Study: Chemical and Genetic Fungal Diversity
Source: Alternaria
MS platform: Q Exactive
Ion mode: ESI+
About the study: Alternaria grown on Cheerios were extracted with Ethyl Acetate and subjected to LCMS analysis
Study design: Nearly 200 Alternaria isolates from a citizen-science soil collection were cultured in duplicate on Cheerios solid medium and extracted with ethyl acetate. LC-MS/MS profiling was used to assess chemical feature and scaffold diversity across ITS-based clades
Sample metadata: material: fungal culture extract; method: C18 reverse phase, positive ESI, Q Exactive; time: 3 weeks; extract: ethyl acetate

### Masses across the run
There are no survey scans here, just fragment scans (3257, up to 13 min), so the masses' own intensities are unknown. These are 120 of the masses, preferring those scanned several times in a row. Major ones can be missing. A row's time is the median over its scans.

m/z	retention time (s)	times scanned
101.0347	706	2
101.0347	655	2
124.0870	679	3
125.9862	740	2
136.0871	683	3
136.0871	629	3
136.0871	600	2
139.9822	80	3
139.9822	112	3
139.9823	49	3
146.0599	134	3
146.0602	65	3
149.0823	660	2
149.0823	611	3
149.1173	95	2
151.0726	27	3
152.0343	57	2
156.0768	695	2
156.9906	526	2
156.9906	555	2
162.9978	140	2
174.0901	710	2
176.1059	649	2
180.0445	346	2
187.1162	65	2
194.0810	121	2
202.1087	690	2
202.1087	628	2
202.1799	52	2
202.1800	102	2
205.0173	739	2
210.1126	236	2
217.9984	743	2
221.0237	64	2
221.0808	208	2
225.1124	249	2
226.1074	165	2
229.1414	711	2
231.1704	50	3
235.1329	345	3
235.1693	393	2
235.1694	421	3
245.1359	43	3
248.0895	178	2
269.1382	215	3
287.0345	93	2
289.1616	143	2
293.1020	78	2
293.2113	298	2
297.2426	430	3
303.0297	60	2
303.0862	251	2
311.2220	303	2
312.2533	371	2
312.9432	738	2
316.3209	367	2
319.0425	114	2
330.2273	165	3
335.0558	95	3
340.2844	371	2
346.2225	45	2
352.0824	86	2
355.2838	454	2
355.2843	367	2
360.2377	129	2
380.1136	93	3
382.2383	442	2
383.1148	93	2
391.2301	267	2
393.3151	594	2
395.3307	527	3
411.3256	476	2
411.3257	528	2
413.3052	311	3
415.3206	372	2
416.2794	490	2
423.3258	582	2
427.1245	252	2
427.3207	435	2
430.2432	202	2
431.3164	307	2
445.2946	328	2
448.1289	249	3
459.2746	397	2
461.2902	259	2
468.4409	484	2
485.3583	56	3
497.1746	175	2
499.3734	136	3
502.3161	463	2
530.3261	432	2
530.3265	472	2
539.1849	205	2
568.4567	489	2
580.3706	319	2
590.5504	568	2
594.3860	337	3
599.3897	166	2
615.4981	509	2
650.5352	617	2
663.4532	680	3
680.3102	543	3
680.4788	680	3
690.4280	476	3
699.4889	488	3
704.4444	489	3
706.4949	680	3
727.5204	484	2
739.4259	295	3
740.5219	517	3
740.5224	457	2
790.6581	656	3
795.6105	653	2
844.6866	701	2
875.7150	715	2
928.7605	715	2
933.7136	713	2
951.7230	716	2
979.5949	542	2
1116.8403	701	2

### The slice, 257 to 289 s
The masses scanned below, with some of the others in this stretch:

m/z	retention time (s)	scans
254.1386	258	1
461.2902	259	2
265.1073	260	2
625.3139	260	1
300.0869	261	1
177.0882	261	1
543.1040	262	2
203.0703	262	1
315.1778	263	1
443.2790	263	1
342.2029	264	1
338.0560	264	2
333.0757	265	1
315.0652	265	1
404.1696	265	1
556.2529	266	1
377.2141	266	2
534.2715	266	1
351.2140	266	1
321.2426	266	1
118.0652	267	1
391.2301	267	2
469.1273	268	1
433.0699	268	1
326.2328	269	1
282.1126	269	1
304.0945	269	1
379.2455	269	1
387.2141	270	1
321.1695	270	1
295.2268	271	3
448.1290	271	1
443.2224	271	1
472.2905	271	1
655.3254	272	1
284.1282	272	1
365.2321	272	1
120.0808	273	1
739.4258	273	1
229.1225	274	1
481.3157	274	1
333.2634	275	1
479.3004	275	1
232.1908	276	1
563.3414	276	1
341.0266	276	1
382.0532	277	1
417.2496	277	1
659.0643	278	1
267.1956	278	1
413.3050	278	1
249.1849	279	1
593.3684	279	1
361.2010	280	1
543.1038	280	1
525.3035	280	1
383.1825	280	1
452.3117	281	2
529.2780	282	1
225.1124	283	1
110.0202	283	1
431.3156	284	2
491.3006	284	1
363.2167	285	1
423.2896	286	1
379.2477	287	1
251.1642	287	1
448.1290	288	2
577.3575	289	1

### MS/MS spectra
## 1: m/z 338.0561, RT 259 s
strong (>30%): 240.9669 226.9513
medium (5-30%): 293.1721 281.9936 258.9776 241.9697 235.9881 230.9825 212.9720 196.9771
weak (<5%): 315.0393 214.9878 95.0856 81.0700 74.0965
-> Reads as inorganic or metal-containing ion. (p = 0.80)

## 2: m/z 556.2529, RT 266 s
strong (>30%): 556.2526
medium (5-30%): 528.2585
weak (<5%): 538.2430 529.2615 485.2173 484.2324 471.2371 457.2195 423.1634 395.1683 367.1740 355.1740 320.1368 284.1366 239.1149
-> Likely formula C29H35N5O5 ([M+Na]+, ion C29H35N5NaO5+). (p = 0.99). Likely class: Carboxylic acids and derivatives.
Annotated peaks:
  556.2526: precursor
  538.2430: C29H33N5NaO4+ loss of H2O
  528.2585: C28H35N5NaO4+ loss of CO
  484.2324: C26H31N5NaO3+ loss of C3H4O2
  471.2371: C26H32N4NaO3+ loss of C3H3NO2
  423.1634: C20H24N4NaO5+
  395.1683: C19H24N4NaO4+
  367.1740: C18H24N4NaO3+
  355.1740: C17H24N4NaO3+
  320.1368: C17H19N3NaO2+
  284.1366: C14H19N3NaO2+

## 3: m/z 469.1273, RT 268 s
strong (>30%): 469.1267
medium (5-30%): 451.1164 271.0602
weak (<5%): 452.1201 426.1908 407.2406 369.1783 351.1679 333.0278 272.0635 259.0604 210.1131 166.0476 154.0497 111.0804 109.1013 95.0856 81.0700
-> Candidate ion formulas, none certain: C20H25N2O9S+ 0.82. The first would be C20H24N2O9S as [M+H]+. If C20H25N2O9S+: fragment formulas: 451.1164 C20H23N2O8S+, 333.0278 C12H13O9S+, 210.1131 C11H16NO3+, 154.0497 C7H8NO3+, 95.0856 C7H11+, 81.0700 C6H9+. Neutral losses: H2O to 451.1164.

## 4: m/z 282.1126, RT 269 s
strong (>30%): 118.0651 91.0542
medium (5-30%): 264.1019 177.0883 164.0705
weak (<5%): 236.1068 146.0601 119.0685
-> The ion is C17H16NO3+. (p = 0.99).
Annotated peaks:
  264.1019: C17H14NO2+ loss of H2O
  164.0705: C9H10NO2+
  118.0651: C8H8N+
  91.0542: C7H7+

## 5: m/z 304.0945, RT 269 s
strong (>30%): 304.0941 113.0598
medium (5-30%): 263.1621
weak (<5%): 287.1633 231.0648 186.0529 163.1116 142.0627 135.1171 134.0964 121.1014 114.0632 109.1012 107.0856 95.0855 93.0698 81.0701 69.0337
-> Likely formula C17H15NO3 ([M+Na]+, ion C17H15NNaO3+). Another ion of the same compound would help confirm this. (p = 0.92).
Annotated peaks:
  304.0941: precursor
  142.0627: C8H9NNa+
  134.0964: C9H12N+
  113.0598: C6H9O2+

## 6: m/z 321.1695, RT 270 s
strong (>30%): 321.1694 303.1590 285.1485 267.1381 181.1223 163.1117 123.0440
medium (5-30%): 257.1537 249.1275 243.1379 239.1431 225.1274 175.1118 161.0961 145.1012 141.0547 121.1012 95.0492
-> Likely formula C18H24O5 ([M+H]+, ion C18H25O5+). (p = 0.97).
Annotated peaks:
  321.1694: precursor
  303.1590: C18H23O4+ loss of H2O
  285.1485: C18H21O3+ loss of 2 H2O
  267.1381: C18H19O2+ loss of 3 H2O
  257.1537: C17H21O2+ loss of CH2O2 + H2O
  249.1275: C18H17O+
  243.1379: C16H19O2+ loss of C2H6O3
  239.1431: C17H19O+
  225.1274: C16H17O+
  181.1223: C11H17O2+
  175.1118: C12H15O+
  163.1117: C11H15O+
  161.0961: C11H13O+
  145.1012: C11H13+
  141.0547: C7H9O3+
  123.0440: C7H7O2+
  121.1012: C9H13+
  95.0492: C6H7O+
Ranked candidates for C18H24O5 [M+H]+:
  CC12CCC3C(CCC4(O)C(O)C(=O)C=CC34O)C1CCC2=O (4%)
  Tricycloalternarene L, CC(CCC(=O)O)C1=CCC2(C)OC3=C(CC12)C(=O)CCC3O (3%)
  Tricycloalternarene a, CC(CCC(=O)O)C1=CCC2(C)OC3=C(CC12)C(=O)C(O)CC3 (3%)
  none of these (90%)

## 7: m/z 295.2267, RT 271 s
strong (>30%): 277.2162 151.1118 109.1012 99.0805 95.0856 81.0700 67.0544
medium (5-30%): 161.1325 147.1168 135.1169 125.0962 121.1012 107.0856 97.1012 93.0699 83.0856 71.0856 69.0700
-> The ion is C18H31O3+. (p = 1.00). Likely class: Fatty Acyls.
Annotated peaks:
  277.2162: C18H29O2+ loss of H2O
  161.1325: C12H17+
  151.1118: C10H15O+
  147.1168: C11H15+
  135.1169: C10H15+
  125.0962: C8H13O+
  121.1012: C9H13+
  109.1012: C8H13+
  107.0856: C8H11+
  99.0805: C6H11O+
  97.1012: C7H13+
  95.0856: C7H11+
  93.0699: C7H9+
  83.0856: C6H11+
  81.0700: C6H9+
  71.0856: C5H11+
  69.0700: C5H9+
  67.0544: C5H7+

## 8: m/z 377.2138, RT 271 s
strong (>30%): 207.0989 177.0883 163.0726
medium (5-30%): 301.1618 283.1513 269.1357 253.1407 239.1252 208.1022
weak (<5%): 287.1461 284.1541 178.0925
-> Level 2: C14H28N6O6 | [M+H]+ | COCN(CO)c1nc(N(COC)COC)nc(N(COC)COC)n1 Isomers are not excluded.
Annotated peaks:
  301.1618: C11H21N6O4+ loss of C3H8O2
  287.1461: C10H19N6O4+ loss of C4H10O2
  283.1513: C11H19N6O3+
  207.0989: C8H11N6O+
  177.0883: C7H9N6+
  163.0726: C6H7N6+

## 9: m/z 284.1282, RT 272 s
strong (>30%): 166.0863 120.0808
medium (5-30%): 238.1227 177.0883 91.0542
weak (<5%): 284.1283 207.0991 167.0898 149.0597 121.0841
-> [M+H]+ of C17H17NO3; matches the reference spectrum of O=C(Cc1ccccc1)NC(Cc1ccccc1)C(=O)O. Belongs to Organic acids and derivatives / Carboxylic acids and derivatives.
Annotated peaks:
  284.1283: precursor
  238.1227: C16H16NO+ loss of CH2O2
  166.0863: C9H12NO2+ (*NC(Cc1ccccc1)C(=O)O)
  149.0597: C9H9O2+ (*C(Cc1ccccc1)C(=O)O)
  120.0808: C8H10N+ phenylalanine immonium
  91.0542: C7H7+ benzyl/tropylium

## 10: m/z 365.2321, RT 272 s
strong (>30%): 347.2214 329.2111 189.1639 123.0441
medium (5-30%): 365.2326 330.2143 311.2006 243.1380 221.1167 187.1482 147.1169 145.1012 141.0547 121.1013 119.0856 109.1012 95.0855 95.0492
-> The ion is C21H33O5+. (p = 1.00).
Annotated peaks:
  365.2326: precursor
  347.2214: C21H31O4+ loss of H2O
  329.2111: C21H29O3+ loss of 2 H2O
  311.2006: C21H27O2+ loss of 3 H2O
  221.1167: C13H17O3+
  189.1639: C14H21+
  187.1482: C14H19+
  147.1169: C11H15+
  145.1012: C11H13+
  141.0547: C7H9O3+
  123.0441: C7H7O2+
  121.1013: C9H13+
  119.0856: C9H11+
  109.1012: C8H13+
  95.0855: C7H11+
  95.0492: C6H7O+

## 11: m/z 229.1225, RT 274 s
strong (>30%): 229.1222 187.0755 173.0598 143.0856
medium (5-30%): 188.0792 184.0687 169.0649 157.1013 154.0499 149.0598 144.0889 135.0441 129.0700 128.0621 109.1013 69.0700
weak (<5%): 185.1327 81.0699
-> The ion is C15H17O2+. (p = 0.99).
Annotated peaks:
  229.1222: precursor
  187.0755: C12H11O2+ loss of C3H6
  185.1327: C14H17+ loss of CO2
  173.0598: C11H9O2+ loss of C4H8
  169.0649: C12H9O+ loss of C3H8O
  157.1013: C12H13+ loss of C3H4O2
  149.0598: C9H9O2+ loss of C6H8
  143.0856: C11H11+ loss of C4H6O2
  135.0441: C8H7O2+ loss of C7H10
  129.0700: C10H9+
  109.1013: C8H13+
  81.0699: C6H9+
  69.0700: C5H9+

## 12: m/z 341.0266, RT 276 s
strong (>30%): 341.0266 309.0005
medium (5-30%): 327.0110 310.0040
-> Likely formula C15H10O8 ([M+Na]+, ion C15H10NaO8+). (p = 0.99).
Annotated peaks:
  341.0266: precursor
  327.0110: C14H8NaO8+ loss of CH2
Ranked candidates for C15H10O8 [M+Na]+:
  Lateropyrone, COC(=O)c1oc(=O)c2c(O)c3c(=O)cc(C)oc3cc2c1O (24%)
  4-O-Carbomethoxylamellicolic anhydride, COC(=O)c1c(O)c2c3c(c(O)cc(O)c3c1C)C(=O)OC2=O (15%)
  none of these (61%)

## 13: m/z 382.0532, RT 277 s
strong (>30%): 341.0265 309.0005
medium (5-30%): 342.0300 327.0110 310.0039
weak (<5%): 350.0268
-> The ion is C17H13NNaO8+. Another ion of the same compound would help confirm this. (p = 0.96).
Annotated peaks:
  341.0265: C15H10NaO8+ loss of C2H3N
  327.0110: C14H8NaO8+ loss of C3H5N

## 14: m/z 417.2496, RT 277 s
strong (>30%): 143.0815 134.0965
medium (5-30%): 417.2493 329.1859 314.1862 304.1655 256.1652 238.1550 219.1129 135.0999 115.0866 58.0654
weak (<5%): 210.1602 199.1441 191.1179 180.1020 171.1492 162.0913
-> Likely formula C22H32N4O4 ([M+H]+, ion C22H33N4O4+). (p = 1.00). Likely class: Carboxylic acids and derivatives.
Annotated peaks:
  417.2493: precursor
  329.1859: C19H25N2O3+ loss of C3H8N2O
  314.1862: C18H24N3O2+
  304.1655: C16H22N3O3+
  256.1652: C12H22N3O3+
  238.1550: C12H20N3O2+
  219.1129: C12H15N2O2+
  210.1602: C11H20N3O+
  171.1492: C9H19N2O+
  162.0913: C10H12NO+
  143.0815: C6H11N2O2+
  134.0965: C9H12N+
  115.0866: C5H11N2O+
  58.0654: C3H8N+
Ranked candidates for C22H32N4O4 [M+H]+:
  CC(C)CC1N=C(O)C(C)N(C)C(=O)CN=C(O)C(Cc2ccccc2)N(C)C1=O (14%)
  CC(C)CC1NC(=O)C(Cc2ccccc2)N(C)C(=O)CNC(=O)C(C)N(C)C1=O (in silico) (3%)
  none of these (83%)

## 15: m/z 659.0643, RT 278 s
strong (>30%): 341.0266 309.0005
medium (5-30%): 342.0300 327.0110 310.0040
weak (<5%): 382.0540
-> Elutes with scan 12, and together they fit one molecule, C15H10O8, as [M+Na]+ there and [2M+Na]+ here. So this ion is probably C30H20NaO16+.
Annotated peaks:
  341.0266: C15H10NaO8+
  327.0110: C14H8NaO8+

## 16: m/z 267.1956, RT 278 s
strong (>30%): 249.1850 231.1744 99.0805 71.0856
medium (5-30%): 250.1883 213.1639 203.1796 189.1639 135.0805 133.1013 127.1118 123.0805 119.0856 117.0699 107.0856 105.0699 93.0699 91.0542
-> Level 3: related to FA 18:2;O, with -C2H6 (-30.0470 Da). Ion C16H27O3+, neutral C16H26O3. The scaffold is a hypothesis.
Annotated peaks:
  249.1850: C16H25O2+ loss of H2O
  231.1744: C16H23O+ loss of 2 H2O
  213.1639: C16H21+ loss of 3 H2O
  203.1796: C15H23+ loss of CH2O2 + H2O
  135.0805: C9H11O+
  133.1013: C10H13+
  127.1118: C8H15O+
  123.0805: C8H11O+
  119.0856: C9H11+
  117.0699: C9H9+
  107.0856: C8H11+
  105.0699: C8H9+
  99.0805: C6H11O+
  93.0699: C7H9+
  91.0542: C7H7+

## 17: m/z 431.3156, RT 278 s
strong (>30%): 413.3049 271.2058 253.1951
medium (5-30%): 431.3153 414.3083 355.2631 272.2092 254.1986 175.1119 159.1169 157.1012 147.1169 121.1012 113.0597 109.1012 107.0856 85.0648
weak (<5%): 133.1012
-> Level 3: related to the [M+H]+ ion of diosgenin, CC1CCC2(OC1)OC1CC3C4CC=C5CC(O)CCC5(C)C4CCC3(C)C1C2C, with +O (+15.9949 Da). Likely C27H42O4, observed as [M+H]+. The scaffold is a hypothesis.
Annotated peaks:
  431.3153: precursor
  271.2058: C19H27O+
  253.1951: C19H25+
  175.1119: C12H15O+
  159.1169: C12H15+
  157.1012: C12H13+
  147.1169: C11H15+
  133.1012: C10H13+
  121.1012: C9H13+
  109.1012: C8H13+
  107.0856: C8H11+

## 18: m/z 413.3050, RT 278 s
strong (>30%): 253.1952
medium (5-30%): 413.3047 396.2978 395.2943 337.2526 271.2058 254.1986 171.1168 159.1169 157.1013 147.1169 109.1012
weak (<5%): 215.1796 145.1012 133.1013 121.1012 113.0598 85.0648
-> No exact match. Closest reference: diosgenin, CC1CCC2(OC1)OC1CC3C4CC=C5CC(O)CCC5(C)C4CCC3(C)C1C2C ([M+H-H2O]+ 397.3101), shifted by +15.9949 (+O). That gives C27H41O3+. Treat the relationship as a lead only.
Annotated peaks:
  413.3047: precursor
  395.2943: C27H39O2+ loss of H2O
  271.2058: C19H27O+
  253.1952: C19H25+
  215.1796: C16H23+
  171.1168: C13H15+
  159.1169: C12H15+
  157.1013: C12H13+
  147.1169: C11H15+
  145.1012: C11H13+
  133.1013: C10H13+
  121.1012: C9H13+
  109.1012: C8H13+

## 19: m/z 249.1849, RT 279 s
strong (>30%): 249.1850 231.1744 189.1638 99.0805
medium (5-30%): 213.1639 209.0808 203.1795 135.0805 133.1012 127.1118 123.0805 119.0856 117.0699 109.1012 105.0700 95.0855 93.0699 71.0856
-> The ion is C16H25O2+. (p = 1.00).
Annotated peaks:
  249.1850: precursor
  231.1744: C16H23O+ loss of H2O
  213.1639: C16H21+ loss of 2 H2O
  203.1795: C15H23+ loss of CH2O2
  189.1638: C14H21+ loss of C2H4O2
  135.0805: C9H11O+
  133.1012: C10H13+
  127.1118: C8H15O+
  123.0805: C8H11O+
  119.0856: C9H11+
  117.0699: C9H9+
  109.1012: C8H13+
  105.0700: C8H9+
  99.0805: C6H11O+
  95.0855: C7H11+
  93.0699: C7H9+
  71.0856: C5H11+

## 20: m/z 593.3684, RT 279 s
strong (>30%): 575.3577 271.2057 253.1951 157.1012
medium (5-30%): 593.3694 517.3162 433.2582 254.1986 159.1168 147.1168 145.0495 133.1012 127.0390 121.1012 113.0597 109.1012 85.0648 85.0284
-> The ion is C33H53O9+. (p = 1.00). Likely class: Steroids and steroid derivatives.
Annotated peaks:
  593.3694: precursor
  575.3577: C33H51O8+ loss of H2O
  517.3162: C30H45O7+ loss of C3H8O2
  433.2582: C25H37O6+
  271.2057: C19H27O+
  253.1951: C19H25+
  159.1168: C12H15+
  157.1012: C12H13+
  147.1168: C11H15+
  145.0495: C6H9O4+
  133.1012: C10H13+
  127.0390: C6H7O3+
  121.1012: C9H13+
  113.0597: C6H9O2+
  109.1012: C8H13+
  85.0648: C5H9O+
  85.0284: C4H5O2+

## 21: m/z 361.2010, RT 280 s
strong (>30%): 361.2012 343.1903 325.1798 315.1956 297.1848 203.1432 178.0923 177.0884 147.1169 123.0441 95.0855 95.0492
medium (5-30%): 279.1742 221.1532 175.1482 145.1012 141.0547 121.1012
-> The ion is C21H29O5+. (p = 1.00). Likely class: Prenol lipids.
Annotated peaks:
  361.2012: precursor
  343.1903: C21H27O4+ loss of H2O
  325.1798: C21H25O3+ loss of 2 H2O
  315.1956: C20H27O3+ loss of CH2O2
  297.1848: C20H25O2+ loss of CH2O2 + H2O
  279.1742: C20H23O+
  221.1532: C14H21O2+
  203.1432: C14H19O+
  175.1482: C13H19+
  147.1169: C11H15+
  145.1012: C11H13+
  141.0547: C7H9O3+
  123.0441: C7H7O2+
  121.1012: C9H13+
  95.0855: C7H11+
  95.0492: C6H7O+

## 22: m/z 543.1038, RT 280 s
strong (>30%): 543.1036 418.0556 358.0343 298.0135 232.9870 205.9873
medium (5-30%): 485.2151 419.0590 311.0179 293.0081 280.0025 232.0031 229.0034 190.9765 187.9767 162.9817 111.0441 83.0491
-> Small ions: 111.0441 C6H7O2+, 83.0491 C5H7O+.

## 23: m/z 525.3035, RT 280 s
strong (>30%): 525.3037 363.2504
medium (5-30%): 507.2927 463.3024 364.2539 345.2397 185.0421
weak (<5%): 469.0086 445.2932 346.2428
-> Likely formula C26H46O9 ([M+Na]+, ion C26H46NaO9+). (p = 0.98). Likely class: Prenol lipids.
Annotated peaks:
  525.3037: precursor
  507.2927: C26H44NaO8+ loss of H2O
  463.3024: C25H44NaO6+ loss of CH2O3
  445.2932: C25H42NaO5+ loss of CH4O4
  363.2504: C20H36NaO4+
  345.2397: C20H34NaO3+
  185.0421: C6H10NaO5+

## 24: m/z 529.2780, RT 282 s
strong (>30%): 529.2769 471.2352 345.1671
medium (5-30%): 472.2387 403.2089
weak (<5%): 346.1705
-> Likely formula C28H42O8 ([M+Na]+, ion C28H42NaO8+). (p = 0.78).
Annotated peaks:
  529.2769: precursor
  471.2352: C25H36NaO7+ loss of C3H6O
  403.2089: C21H32NaO6+
  345.1671: C18H26NaO5+

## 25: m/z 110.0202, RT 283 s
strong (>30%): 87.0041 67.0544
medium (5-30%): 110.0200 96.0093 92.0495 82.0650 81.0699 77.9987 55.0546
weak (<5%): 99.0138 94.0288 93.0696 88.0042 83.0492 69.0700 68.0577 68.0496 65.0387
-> No annotation.

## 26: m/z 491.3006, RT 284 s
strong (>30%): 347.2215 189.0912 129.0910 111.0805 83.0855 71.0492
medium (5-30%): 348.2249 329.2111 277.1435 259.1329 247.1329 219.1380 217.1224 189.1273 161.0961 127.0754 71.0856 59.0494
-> Ion formula probably C28H43O7+. (p = 0.81).
Annotated peaks:
  347.2215: C21H31O4+
  329.2111: C21H29O3+
  277.1435: C16H21O4+
  259.1329: C16H19O3+
  247.1329: C15H19O3+
  219.1380: C14H19O2+
  217.1224: C14H17O2+
  189.1273: C13H17O+
  189.0912: C12H13O2+
  161.0961: C11H13O+
  129.0910: C7H13O2+
  127.0754: C7H11O2+
  111.0805: C7H11O+
  83.0855: C6H11+
  71.0856: C5H11+
  71.0492: C4H7O+
  59.0494: C3H7O+

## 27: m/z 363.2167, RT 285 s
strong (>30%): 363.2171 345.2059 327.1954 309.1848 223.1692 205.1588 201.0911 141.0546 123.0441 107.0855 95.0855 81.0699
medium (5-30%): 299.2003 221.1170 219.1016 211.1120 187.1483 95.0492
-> The ion is C21H31O5+. (p = 1.00). Likely class: Prenol lipids.
Annotated peaks:
  363.2171: precursor
  345.2059: C21H29O4+ loss of H2O
  327.1954: C21H27O3+ loss of 2 H2O
  309.1848: C21H25O2+ loss of 3 H2O
  299.2003: C20H27O2+ loss of CH2O2 + H2O
  223.1692: C14H23O2+
  221.1170: C13H17O3+
  219.1016: C13H15O3+
  205.1588: C14H21O+
  201.0911: C13H13O2+
  187.1483: C14H19+
  141.0546: C7H9O3+
  123.0441: C7H7O2+
  107.0855: C8H11+
  95.0855: C7H11+
  95.0492: C6H7O+
  81.0699: C6H9+

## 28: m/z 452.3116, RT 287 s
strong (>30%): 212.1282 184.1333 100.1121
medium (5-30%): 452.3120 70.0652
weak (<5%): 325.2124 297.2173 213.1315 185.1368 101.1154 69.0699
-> Likely formula C24H41N3O5 ([M+H]+, ion C24H42N3O5+). (p = 0.81). Likely class: Peptidomimetics.
Annotated peaks:
  452.3120: precursor
  212.1282: C11H18NO3+
  184.1333: C10H18NO2+
  100.1121: C6H14N+
  70.0652: C4H8N+

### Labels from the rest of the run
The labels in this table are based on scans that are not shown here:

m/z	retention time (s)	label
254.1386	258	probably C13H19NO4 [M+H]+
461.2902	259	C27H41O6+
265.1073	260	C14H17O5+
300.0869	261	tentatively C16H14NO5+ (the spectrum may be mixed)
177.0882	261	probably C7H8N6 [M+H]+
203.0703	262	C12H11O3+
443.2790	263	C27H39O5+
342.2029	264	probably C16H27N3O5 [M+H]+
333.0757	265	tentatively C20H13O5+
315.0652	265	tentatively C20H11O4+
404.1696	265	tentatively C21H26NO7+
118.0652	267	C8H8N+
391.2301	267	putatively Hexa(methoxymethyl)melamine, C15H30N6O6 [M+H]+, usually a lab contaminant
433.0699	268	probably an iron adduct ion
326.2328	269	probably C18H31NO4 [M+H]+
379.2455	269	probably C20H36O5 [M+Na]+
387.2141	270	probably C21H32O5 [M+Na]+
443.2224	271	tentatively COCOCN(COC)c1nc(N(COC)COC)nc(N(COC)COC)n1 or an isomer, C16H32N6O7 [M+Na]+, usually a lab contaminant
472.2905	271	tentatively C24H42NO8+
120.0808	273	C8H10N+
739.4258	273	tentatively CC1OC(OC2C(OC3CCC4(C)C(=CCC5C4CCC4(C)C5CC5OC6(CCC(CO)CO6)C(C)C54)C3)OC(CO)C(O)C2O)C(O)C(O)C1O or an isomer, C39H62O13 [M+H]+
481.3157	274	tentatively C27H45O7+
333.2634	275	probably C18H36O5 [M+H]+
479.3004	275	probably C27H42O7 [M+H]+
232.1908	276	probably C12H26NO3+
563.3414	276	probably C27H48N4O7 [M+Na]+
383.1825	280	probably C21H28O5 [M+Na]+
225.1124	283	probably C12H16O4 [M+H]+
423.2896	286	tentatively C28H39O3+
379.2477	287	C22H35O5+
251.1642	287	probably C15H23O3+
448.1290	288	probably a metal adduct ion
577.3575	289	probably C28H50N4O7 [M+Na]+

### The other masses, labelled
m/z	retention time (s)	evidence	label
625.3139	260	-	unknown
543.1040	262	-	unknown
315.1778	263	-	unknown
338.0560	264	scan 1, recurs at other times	probably an inorganic or metal-containing ion (perhaps background, or a peak's tail)
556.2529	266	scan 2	probably C29H35N5O5 [M+Na]+
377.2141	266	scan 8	putatively COCN(CO)c1nc(N(COC)COC)nc(N(COC)COC)n1, C14H28N6O6 [M+H]+, usually a lab contaminant
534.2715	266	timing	probably [M+H]+ of the molecule that gives 556.2529 (C29H35N5O5)
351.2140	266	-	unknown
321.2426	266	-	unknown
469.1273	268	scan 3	unknown
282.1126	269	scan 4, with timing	probably [M+H]+ of the molecule that gives 304.0945 (C17H15NO3)
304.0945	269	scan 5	probably C17H15NO3 [M+Na]+
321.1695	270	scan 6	probably C18H24O5 [M+H]+
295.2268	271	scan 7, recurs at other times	C18H31O3+ (perhaps background, or a peak's tail)
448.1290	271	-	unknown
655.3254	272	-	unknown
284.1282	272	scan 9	putatively O=C(Cc1ccccc1)NC(Cc1ccccc1)C(=O)O, C17H17NO3 [M+H]+
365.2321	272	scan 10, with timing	probably [M+H]+ of the molecule that gives 387.2141 (C21H32O5)
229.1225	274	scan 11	C15H17O2+
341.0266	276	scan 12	probably C15H10O8 [M+Na]+
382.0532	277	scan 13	probably C17H13NNaO8+
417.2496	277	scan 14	probably C22H32N4O4 [M+H]+
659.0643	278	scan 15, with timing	probably [2M+Na]+ of the molecule that gives 341.0266 (C15H10O8)
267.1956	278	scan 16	C16H27O3+
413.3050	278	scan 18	C27H41O3+
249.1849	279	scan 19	C16H25O2+
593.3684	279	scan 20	C33H53O9+
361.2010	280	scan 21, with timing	probably [M+H]+ of the molecule that gives 383.1825 (C21H28O5)
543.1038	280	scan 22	unknown
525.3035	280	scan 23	probably C26H46O9 [M+Na]+
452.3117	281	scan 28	probably C24H41N3O5 [M+H]+
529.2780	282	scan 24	probably C28H42O8 [M+Na]+
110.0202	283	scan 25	unknown
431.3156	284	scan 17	probably C27H42O4 [M+H]+
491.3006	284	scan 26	tentatively C28H43O7+
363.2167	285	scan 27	C21H31O5+

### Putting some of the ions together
- At 266 s, 2 masses probably come from one molecule, C29H35N5O5: 556.2529 [M+Na]+ and 534.2715 [M+H]+.
- At 269 s, 2 masses probably come from one molecule, C17H15NO3: 304.0945 [M+Na]+ and 282.1126 [M+H]+.
- At 270 s, 2 masses probably come from one molecule, C21H32O5: 387.2141 [M+Na]+ and 365.2321 [M+H]+.
- At 276 s, 2 masses probably come from one molecule, C15H10O8: 341.0266 [M+Na]+ and 659.0643 [2M+Na]+.
- At 280 s, 2 masses probably come from one molecule, C21H28O5: 383.1825 [M+Na]+ and 361.2010 [M+H]+.